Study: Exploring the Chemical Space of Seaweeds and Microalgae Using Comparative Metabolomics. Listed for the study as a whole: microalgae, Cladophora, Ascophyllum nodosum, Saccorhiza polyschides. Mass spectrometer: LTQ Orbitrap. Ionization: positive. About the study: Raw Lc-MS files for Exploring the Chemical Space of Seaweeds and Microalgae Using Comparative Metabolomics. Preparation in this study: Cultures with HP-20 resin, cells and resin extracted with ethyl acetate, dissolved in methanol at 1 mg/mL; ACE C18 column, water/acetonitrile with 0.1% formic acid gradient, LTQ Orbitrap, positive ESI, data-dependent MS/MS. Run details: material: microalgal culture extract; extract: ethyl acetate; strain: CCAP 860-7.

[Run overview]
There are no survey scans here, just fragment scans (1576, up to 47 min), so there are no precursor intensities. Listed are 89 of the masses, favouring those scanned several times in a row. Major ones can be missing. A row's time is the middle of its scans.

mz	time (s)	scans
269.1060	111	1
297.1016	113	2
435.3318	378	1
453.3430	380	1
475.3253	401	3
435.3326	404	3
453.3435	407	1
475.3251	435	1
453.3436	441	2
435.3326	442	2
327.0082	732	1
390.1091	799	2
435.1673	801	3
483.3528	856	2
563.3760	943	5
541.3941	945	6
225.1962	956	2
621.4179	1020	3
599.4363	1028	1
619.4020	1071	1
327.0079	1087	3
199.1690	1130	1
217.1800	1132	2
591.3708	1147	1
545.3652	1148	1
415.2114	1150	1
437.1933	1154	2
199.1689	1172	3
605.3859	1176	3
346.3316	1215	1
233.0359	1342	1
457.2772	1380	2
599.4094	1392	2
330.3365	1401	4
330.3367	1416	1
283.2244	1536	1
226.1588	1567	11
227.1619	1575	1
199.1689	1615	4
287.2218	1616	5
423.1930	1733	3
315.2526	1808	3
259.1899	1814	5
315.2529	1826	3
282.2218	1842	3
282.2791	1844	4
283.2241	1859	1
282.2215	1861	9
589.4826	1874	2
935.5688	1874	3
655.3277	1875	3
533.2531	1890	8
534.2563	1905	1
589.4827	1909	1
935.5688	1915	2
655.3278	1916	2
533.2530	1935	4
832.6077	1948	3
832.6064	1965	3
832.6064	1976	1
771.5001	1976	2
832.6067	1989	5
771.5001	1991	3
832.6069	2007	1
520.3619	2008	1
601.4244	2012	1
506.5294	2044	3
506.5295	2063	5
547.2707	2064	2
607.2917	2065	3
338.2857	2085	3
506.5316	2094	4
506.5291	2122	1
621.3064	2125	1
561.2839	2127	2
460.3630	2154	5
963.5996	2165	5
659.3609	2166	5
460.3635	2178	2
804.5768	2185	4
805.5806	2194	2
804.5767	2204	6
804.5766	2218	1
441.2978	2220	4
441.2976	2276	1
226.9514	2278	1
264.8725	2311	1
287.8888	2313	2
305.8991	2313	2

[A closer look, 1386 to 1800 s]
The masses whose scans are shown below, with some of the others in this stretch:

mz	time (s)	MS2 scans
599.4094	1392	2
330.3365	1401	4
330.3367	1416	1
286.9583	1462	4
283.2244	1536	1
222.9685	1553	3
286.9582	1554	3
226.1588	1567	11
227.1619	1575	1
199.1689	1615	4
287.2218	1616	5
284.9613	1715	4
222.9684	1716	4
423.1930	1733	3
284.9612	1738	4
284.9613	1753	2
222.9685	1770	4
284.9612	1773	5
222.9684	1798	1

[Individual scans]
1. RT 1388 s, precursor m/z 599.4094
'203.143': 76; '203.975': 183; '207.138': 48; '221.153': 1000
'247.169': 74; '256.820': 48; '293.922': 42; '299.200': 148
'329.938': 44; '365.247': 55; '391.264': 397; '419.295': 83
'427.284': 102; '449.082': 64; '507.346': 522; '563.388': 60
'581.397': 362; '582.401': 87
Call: Ion formula probably C40H55O4+. Estimated probability 0.79.
Peak assignments:
203.143 = C14H19O+
207.138 = C13H19O2+
221.153 = C14H21O2+
247.169 = C16H23O2+
299.200 = C20H27O2+
365.247 = C25H33O2+
391.264 = C27H35O2+
419.295 = C29H39O2+
427.284 = C27H39O4+
507.346 = C33H47O4+ (C7H8 lost)
563.388 = C40H51O2+ (2 H2O lost)

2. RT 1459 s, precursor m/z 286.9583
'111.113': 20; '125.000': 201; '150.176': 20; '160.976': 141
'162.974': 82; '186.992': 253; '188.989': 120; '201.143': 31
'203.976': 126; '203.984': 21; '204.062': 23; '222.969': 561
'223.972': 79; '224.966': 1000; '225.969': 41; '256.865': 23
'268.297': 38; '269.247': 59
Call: Composition C6H13Cl3O4P+; not identified further. What was isolated is the M+2 isotope of that ion.

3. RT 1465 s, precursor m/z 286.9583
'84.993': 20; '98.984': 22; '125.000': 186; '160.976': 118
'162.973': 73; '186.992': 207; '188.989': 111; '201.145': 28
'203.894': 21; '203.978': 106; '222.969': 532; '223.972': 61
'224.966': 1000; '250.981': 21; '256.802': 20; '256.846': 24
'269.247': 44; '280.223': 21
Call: Composition C6H13Cl3O4P+; not identified further. What was isolated is the M+2 isotope of that ion.

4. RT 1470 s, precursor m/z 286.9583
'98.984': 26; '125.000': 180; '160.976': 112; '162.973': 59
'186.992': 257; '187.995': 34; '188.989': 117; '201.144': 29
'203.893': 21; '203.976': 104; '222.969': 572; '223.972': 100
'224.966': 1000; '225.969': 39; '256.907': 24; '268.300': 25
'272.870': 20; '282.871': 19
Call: Composition C6H13Cl3O4P+; not identified further. What was isolated is the M+2 isotope of that ion.

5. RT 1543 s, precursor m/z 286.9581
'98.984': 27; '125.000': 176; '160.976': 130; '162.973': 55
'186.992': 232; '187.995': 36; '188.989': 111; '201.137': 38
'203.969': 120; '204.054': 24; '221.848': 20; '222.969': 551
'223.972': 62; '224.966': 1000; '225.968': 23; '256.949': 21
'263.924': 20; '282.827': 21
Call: Ion formula probably C6H13Cl3O4P+. What was isolated is the M+2 isotope of that ion.

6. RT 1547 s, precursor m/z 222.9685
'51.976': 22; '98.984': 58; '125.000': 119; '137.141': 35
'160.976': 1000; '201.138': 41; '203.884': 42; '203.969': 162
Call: Ion formula probably C4H10Cl2O4P+. Possibly formed in the source. Estimated probability 0.71.

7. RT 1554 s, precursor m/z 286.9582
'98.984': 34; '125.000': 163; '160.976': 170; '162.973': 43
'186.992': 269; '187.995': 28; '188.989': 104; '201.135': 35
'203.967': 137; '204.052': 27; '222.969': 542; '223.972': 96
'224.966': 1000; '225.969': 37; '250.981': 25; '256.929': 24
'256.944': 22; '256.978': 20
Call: Ion formula probably C6H13Cl3O4P+. What was isolated is the M+2 isotope of that ion.

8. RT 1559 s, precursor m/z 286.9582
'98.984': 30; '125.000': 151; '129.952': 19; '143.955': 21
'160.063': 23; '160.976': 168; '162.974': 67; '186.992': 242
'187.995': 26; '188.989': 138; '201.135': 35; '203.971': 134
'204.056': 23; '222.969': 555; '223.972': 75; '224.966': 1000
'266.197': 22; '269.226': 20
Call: Ion formula probably C6H13Cl3O4P+. What was isolated is the M+2 isotope of that ion.

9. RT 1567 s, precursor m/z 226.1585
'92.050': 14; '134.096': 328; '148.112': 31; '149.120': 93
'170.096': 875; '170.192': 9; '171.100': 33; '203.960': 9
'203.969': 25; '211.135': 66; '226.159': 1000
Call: Composition C16H20N+; not identified further. Estimated probability 1.00. Likely class: Benzene and substituted derivatives.
Peak assignments:
134.096 = C9H12N+ (C7H8 lost)
149.120 = C10H15N+•
170.096 = C12H12N+ (C4H8 lost)
226.159 = precursor

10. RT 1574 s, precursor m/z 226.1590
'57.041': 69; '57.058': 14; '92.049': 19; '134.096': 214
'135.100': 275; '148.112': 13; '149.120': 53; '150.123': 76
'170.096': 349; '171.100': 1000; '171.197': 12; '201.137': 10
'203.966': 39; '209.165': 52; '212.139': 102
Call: Composition C16H20N+; not identified further. A better scan would help confirm this. Some main peaks are unassigned, so the spectrum may be mixed.

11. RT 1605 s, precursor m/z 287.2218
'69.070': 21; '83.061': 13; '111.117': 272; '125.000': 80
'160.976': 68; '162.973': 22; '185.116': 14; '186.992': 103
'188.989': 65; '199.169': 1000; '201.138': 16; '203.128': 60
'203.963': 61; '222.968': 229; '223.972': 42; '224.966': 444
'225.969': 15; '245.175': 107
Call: Likely formula C16H30O4 ([M+H]+, ion C16H31O4+). Estimated probability 0.99.
Candidates for C16H30O4 [M+H]+, with the chance of each:
2,2,4-Trimethyl-1,3-pentadienol diisobutyrate, CC(C)C(=O)OCC(C)(C)C(OC(=O)C(C)C)C(C)C 19%
CCCOC(=O)C(C)(C)CCC(C)(C)C(=O)OCCC (in silico) 4%
dipropyl 2-(2-methylpropyl)-2-propan-2-ylpropanedioate, CCCOC(=O)C(CC(C)C)(C(=O)OCCC)C(C)C 3%
none of these 74%
Peak assignments:
111.117 = C8H15+
199.169 = C12H23O2+ (C4H8O2 lost)
203.128 = C10H19O4+ (C6H12 lost)
245.175 = C13H25O4+ (C3H6 lost)

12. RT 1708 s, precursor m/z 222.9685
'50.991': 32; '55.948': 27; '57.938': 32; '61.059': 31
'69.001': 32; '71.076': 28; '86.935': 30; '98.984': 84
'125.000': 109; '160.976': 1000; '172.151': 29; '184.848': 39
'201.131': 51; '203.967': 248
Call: Composition C4H10Cl2O4P+; not identified further. Possibly formed in the source. Estimated probability 0.95.

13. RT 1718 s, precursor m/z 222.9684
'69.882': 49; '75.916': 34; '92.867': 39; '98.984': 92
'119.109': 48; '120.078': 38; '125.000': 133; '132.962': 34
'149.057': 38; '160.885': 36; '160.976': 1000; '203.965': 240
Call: Composition C4H10Cl2O4P+; not identified further. Possibly formed in the source. Estimated probability 0.95.

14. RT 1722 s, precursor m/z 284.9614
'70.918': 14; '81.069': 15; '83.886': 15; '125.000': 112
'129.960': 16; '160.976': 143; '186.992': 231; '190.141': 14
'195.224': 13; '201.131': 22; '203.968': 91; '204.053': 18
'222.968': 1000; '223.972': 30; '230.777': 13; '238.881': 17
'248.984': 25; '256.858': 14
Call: [M+H]+, C6H12Cl3O4P, O=P(OCCCl)(OCCCl)OCCCl, Tris(2-chloroethyl) phosphate [level 2].
Peak assignments:
248.984 = C6H12Cl2O4P+ (HCl lost)

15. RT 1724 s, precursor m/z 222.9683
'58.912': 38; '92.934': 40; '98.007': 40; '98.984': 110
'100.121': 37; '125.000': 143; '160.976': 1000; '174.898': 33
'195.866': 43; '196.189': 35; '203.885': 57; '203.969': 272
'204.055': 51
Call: Composition C4H10Cl2O4P+; not identified further. Possibly formed in the source. Estimated probability 0.95.

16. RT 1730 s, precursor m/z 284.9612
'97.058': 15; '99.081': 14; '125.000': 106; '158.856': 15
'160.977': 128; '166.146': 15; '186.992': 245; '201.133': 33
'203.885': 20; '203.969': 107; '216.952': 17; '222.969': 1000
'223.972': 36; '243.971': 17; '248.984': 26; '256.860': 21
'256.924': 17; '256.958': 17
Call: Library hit: Tris(2-chloroethyl) phosphate; C6H12Cl3O4P; [M+H]+; O=P(OCCCl)(OCCCl)OCCCl. Belongs to Organic phosphoric acids and derivatives.
Peak assignments:
248.984 = C6H12Cl2O4P+ (HCl lost)

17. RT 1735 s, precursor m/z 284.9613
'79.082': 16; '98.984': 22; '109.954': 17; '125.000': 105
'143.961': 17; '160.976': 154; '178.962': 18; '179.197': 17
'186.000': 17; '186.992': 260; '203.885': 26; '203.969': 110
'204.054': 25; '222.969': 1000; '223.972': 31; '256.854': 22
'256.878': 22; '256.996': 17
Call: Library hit: Tris(2-chloroethyl) phosphate; C6H12Cl3O4P; [M+H]+; O=P(OCCCl)(OCCCl)OCCCl. Belongs to Organic acids and derivatives / Organic phosphoric acids and derivatives.

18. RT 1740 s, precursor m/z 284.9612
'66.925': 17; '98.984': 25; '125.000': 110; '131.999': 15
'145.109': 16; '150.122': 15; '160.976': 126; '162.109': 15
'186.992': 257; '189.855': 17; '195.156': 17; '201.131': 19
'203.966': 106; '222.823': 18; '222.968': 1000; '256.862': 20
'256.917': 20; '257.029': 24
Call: [M+H]+, C6H12Cl3O4P, C(CCl)OP(=O)(OCCCl)OCCCl, Tris(2-chloroethyl) phosphate [level 2]. (Organic phosphoric acids and derivatives)

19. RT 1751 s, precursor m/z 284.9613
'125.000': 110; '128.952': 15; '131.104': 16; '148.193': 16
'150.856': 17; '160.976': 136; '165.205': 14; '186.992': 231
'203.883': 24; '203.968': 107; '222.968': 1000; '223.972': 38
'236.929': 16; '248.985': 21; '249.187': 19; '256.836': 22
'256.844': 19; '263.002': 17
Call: [M+H]+, C6H12Cl3O4P, ClCCOP(=O)(OCCCl)OCCCl, Tris(2-chloroethyl) phosphate [level 2].
Peak assignments:
248.985 = C6H12Cl2O4P+ (HCl lost)

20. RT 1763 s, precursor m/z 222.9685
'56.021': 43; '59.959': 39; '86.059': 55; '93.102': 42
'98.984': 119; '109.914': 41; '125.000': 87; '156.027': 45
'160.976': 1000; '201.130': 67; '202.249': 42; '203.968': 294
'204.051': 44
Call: Composition C4H10Cl2O4P+; not identified further. Possibly formed in the source. Estimated probability 0.95.

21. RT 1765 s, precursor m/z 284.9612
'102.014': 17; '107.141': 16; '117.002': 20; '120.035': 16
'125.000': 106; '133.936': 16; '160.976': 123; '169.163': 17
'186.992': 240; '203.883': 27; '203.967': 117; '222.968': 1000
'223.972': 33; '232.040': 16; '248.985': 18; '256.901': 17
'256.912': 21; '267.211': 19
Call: Level 2: Tris(2-chloroethyl) phosphate | C6H12Cl3O4P | [M+H]+ | O=P(OCCCl)(OCCCl)OCCCl.
Peak assignments:
248.985 = C6H12Cl2O4P+ (HCl lost)

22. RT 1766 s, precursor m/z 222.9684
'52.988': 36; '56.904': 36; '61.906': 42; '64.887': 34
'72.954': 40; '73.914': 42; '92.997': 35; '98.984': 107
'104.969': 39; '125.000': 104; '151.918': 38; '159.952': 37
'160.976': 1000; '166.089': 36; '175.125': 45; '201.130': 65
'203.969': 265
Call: Composition C4H10Cl2O4P+; not identified further. Possibly formed in the source. Estimated probability 0.95.

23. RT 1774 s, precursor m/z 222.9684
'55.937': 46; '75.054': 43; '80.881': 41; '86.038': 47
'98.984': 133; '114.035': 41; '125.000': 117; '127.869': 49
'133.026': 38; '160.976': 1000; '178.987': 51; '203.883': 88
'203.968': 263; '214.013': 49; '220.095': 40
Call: Composition C4H10Cl2O4P+; not identified further. Possibly formed in the source. Estimated probability 0.95.

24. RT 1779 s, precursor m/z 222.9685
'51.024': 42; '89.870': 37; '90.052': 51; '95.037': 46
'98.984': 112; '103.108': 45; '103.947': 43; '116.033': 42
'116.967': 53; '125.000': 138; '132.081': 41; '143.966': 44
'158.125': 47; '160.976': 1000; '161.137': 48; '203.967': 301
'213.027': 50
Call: Composition C4H10Cl2O4P+; not identified further. Possibly formed in the source. Estimated probability 0.95.

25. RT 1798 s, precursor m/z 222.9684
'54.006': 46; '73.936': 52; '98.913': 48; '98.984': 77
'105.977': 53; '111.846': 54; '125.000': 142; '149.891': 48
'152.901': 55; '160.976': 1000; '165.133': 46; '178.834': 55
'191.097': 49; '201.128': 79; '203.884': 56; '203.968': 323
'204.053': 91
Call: Composition C4H10Cl2O4P+; not identified further. Possibly formed in the source. Estimated probability 0.92.

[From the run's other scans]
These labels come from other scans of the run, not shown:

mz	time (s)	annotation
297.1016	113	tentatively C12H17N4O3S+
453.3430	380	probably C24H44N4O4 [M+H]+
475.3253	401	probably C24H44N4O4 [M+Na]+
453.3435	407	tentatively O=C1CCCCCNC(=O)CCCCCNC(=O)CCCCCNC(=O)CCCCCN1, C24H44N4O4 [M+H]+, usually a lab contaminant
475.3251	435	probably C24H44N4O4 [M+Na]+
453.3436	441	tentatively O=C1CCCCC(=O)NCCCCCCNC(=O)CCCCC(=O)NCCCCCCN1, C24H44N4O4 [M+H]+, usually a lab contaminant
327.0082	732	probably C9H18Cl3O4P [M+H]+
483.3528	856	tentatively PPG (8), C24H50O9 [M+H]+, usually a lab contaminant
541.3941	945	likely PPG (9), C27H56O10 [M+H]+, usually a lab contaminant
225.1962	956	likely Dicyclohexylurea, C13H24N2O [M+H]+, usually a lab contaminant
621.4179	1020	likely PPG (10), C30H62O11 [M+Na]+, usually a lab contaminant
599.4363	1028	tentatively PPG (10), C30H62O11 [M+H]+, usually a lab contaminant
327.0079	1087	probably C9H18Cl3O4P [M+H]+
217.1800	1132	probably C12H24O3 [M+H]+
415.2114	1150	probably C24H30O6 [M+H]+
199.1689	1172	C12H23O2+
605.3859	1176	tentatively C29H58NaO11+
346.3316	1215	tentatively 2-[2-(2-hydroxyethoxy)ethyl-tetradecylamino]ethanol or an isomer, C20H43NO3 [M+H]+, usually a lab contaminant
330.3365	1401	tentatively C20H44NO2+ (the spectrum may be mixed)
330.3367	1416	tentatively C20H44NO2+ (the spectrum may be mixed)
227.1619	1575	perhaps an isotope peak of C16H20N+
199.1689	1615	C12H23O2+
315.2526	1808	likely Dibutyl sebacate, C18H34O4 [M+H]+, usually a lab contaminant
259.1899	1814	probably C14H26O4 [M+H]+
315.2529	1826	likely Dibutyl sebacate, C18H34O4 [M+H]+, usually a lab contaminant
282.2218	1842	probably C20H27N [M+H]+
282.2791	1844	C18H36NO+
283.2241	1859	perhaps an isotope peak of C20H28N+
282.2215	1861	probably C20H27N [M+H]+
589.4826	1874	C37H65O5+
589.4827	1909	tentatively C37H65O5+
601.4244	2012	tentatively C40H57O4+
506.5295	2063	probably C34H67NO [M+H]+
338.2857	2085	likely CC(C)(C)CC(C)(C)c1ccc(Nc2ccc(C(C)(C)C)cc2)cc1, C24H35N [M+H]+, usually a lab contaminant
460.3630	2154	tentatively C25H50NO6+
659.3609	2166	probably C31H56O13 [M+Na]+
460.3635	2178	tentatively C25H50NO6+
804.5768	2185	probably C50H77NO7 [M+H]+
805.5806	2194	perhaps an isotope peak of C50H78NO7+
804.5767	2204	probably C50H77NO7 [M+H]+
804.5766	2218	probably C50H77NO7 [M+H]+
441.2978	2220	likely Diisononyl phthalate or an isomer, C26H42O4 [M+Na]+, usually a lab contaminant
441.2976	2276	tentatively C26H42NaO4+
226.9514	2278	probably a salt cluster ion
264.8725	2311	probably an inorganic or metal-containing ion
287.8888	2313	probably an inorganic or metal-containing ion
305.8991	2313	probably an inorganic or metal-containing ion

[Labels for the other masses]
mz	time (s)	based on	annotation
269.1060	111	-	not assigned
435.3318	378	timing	probably [M+H-H2O]+ of the molecule that gives 453.3430 (C24H44N4O4)
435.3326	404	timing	probably [M+H-H2O]+ of the molecule that gives 453.3435 (tentatively O=C1CCCCCNC(=O)CCCCCNC(=O)CCCCCNC(=O)CCCCCN1), usually a lab contaminant
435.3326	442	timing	probably [M+H-H2O]+ of the molecule that gives 453.3436 (tentatively O=C1CCCCC(=O)NCCCCCCNC(=O)CCCCC(=O)NCCCCCCN1), usually a lab contaminant
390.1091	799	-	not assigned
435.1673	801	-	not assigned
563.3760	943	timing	probably [M+Na]+ of the molecule that gives 541.3941 (likely PPG (9)), usually a lab contaminant
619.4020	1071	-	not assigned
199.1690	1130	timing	probably [M+H-H2O]+ of the molecule that gives 217.1800 (C12H24O3)
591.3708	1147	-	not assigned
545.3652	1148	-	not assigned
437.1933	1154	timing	probably [M+Na]+ of the molecule that gives 415.2114 (C24H30O6)
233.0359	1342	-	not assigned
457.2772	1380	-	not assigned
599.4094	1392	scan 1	tentatively C40H55O4+
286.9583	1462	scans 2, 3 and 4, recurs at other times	perhaps an isotope peak of C6H13Cl3O4P+ (perhaps background, or a peak's tail)
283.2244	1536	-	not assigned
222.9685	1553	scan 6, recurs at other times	tentatively C4H10Cl2O4P+ (perhaps background, or a peak's tail)
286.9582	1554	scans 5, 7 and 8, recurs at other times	perhaps an isotope peak of C6H13Cl3O4P+ (perhaps background, or a peak's tail)
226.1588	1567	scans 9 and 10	C16H20N+
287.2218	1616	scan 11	probably C16H30O4 [M+H]+
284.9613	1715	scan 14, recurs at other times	putatively Tris(2-chloroethyl) phosphate, C6H12Cl3O4P [M+H]+, usually a lab contaminant (perhaps background, or a peak's tail)
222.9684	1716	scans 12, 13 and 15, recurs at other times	probably C4H10Cl2O4P+ (perhaps background, or a peak's tail)
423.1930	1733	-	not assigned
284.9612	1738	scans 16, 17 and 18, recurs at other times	putatively Tris(2-chloroethyl) phosphate, C6H12Cl3O4P [M+H]+, usually a lab contaminant (perhaps background, or a peak's tail)
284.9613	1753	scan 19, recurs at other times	putatively Tris(2-chloroethyl) phosphate, C6H12Cl3O4P [M+H]+, usually a lab contaminant (perhaps background, or a peak's tail)
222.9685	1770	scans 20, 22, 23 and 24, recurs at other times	probably C4H10Cl2O4P+ (perhaps background, or a peak's tail)
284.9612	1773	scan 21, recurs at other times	putatively Tris(2-chloroethyl) phosphate, C6H12Cl3O4P [M+H]+, usually a lab contaminant (perhaps background, or a peak's tail)
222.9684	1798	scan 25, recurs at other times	probably C4H10Cl2O4P+ (perhaps background, or a peak's tail)
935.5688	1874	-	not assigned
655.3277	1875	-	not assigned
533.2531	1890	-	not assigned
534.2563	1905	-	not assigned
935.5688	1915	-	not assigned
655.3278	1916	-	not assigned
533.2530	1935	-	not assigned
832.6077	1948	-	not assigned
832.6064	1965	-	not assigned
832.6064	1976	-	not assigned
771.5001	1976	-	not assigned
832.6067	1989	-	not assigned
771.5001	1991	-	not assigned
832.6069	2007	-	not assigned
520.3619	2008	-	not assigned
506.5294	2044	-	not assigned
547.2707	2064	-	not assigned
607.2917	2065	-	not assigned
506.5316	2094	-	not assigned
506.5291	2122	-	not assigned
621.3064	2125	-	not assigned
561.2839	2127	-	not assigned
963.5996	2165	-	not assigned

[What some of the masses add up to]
- At 380 s, 2 masses probably come from one molecule, C24H44N4O4: 453.3430 [M+H]+ and 435.3318 [M+H-H2O]+.
- At 407 s, 2 masses probably come from one molecule, tentatively O=C1CCCCCNC(=O)CCCCCNC(=O)CCCCCNC(=O)CCCCCN1 (C24H44N4O4), usually a lab contaminant: 453.3435 [M+H]+ and 435.3326 [M+H-H2O]+.
- At 441 s, 2 masses probably come from one molecule, tentatively O=C1CCCCC(=O)NCCCCCCNC(=O)CCCCC(=O)NCCCCCCN1 (C24H44N4O4), usually a lab contaminant: 453.3436 [M+H]+ and 435.3326 [M+H-H2O]+.
- At 945 s, 2 masses probably come from one molecule, likely PPG (9) (C27H56O10), usually a lab contaminant: 541.3941 [M+H]+ and 563.3760 [M+Na]+.
- At 1132 s, 2 masses probably come from one molecule, C12H24O3: 217.1800 [M+H]+ and 199.1690 [M+H-H2O]+.
- At 1150 s, 2 masses probably come from one molecule, C24H30O6: 415.2114 [M+H]+ and 437.1933 [M+Na]+.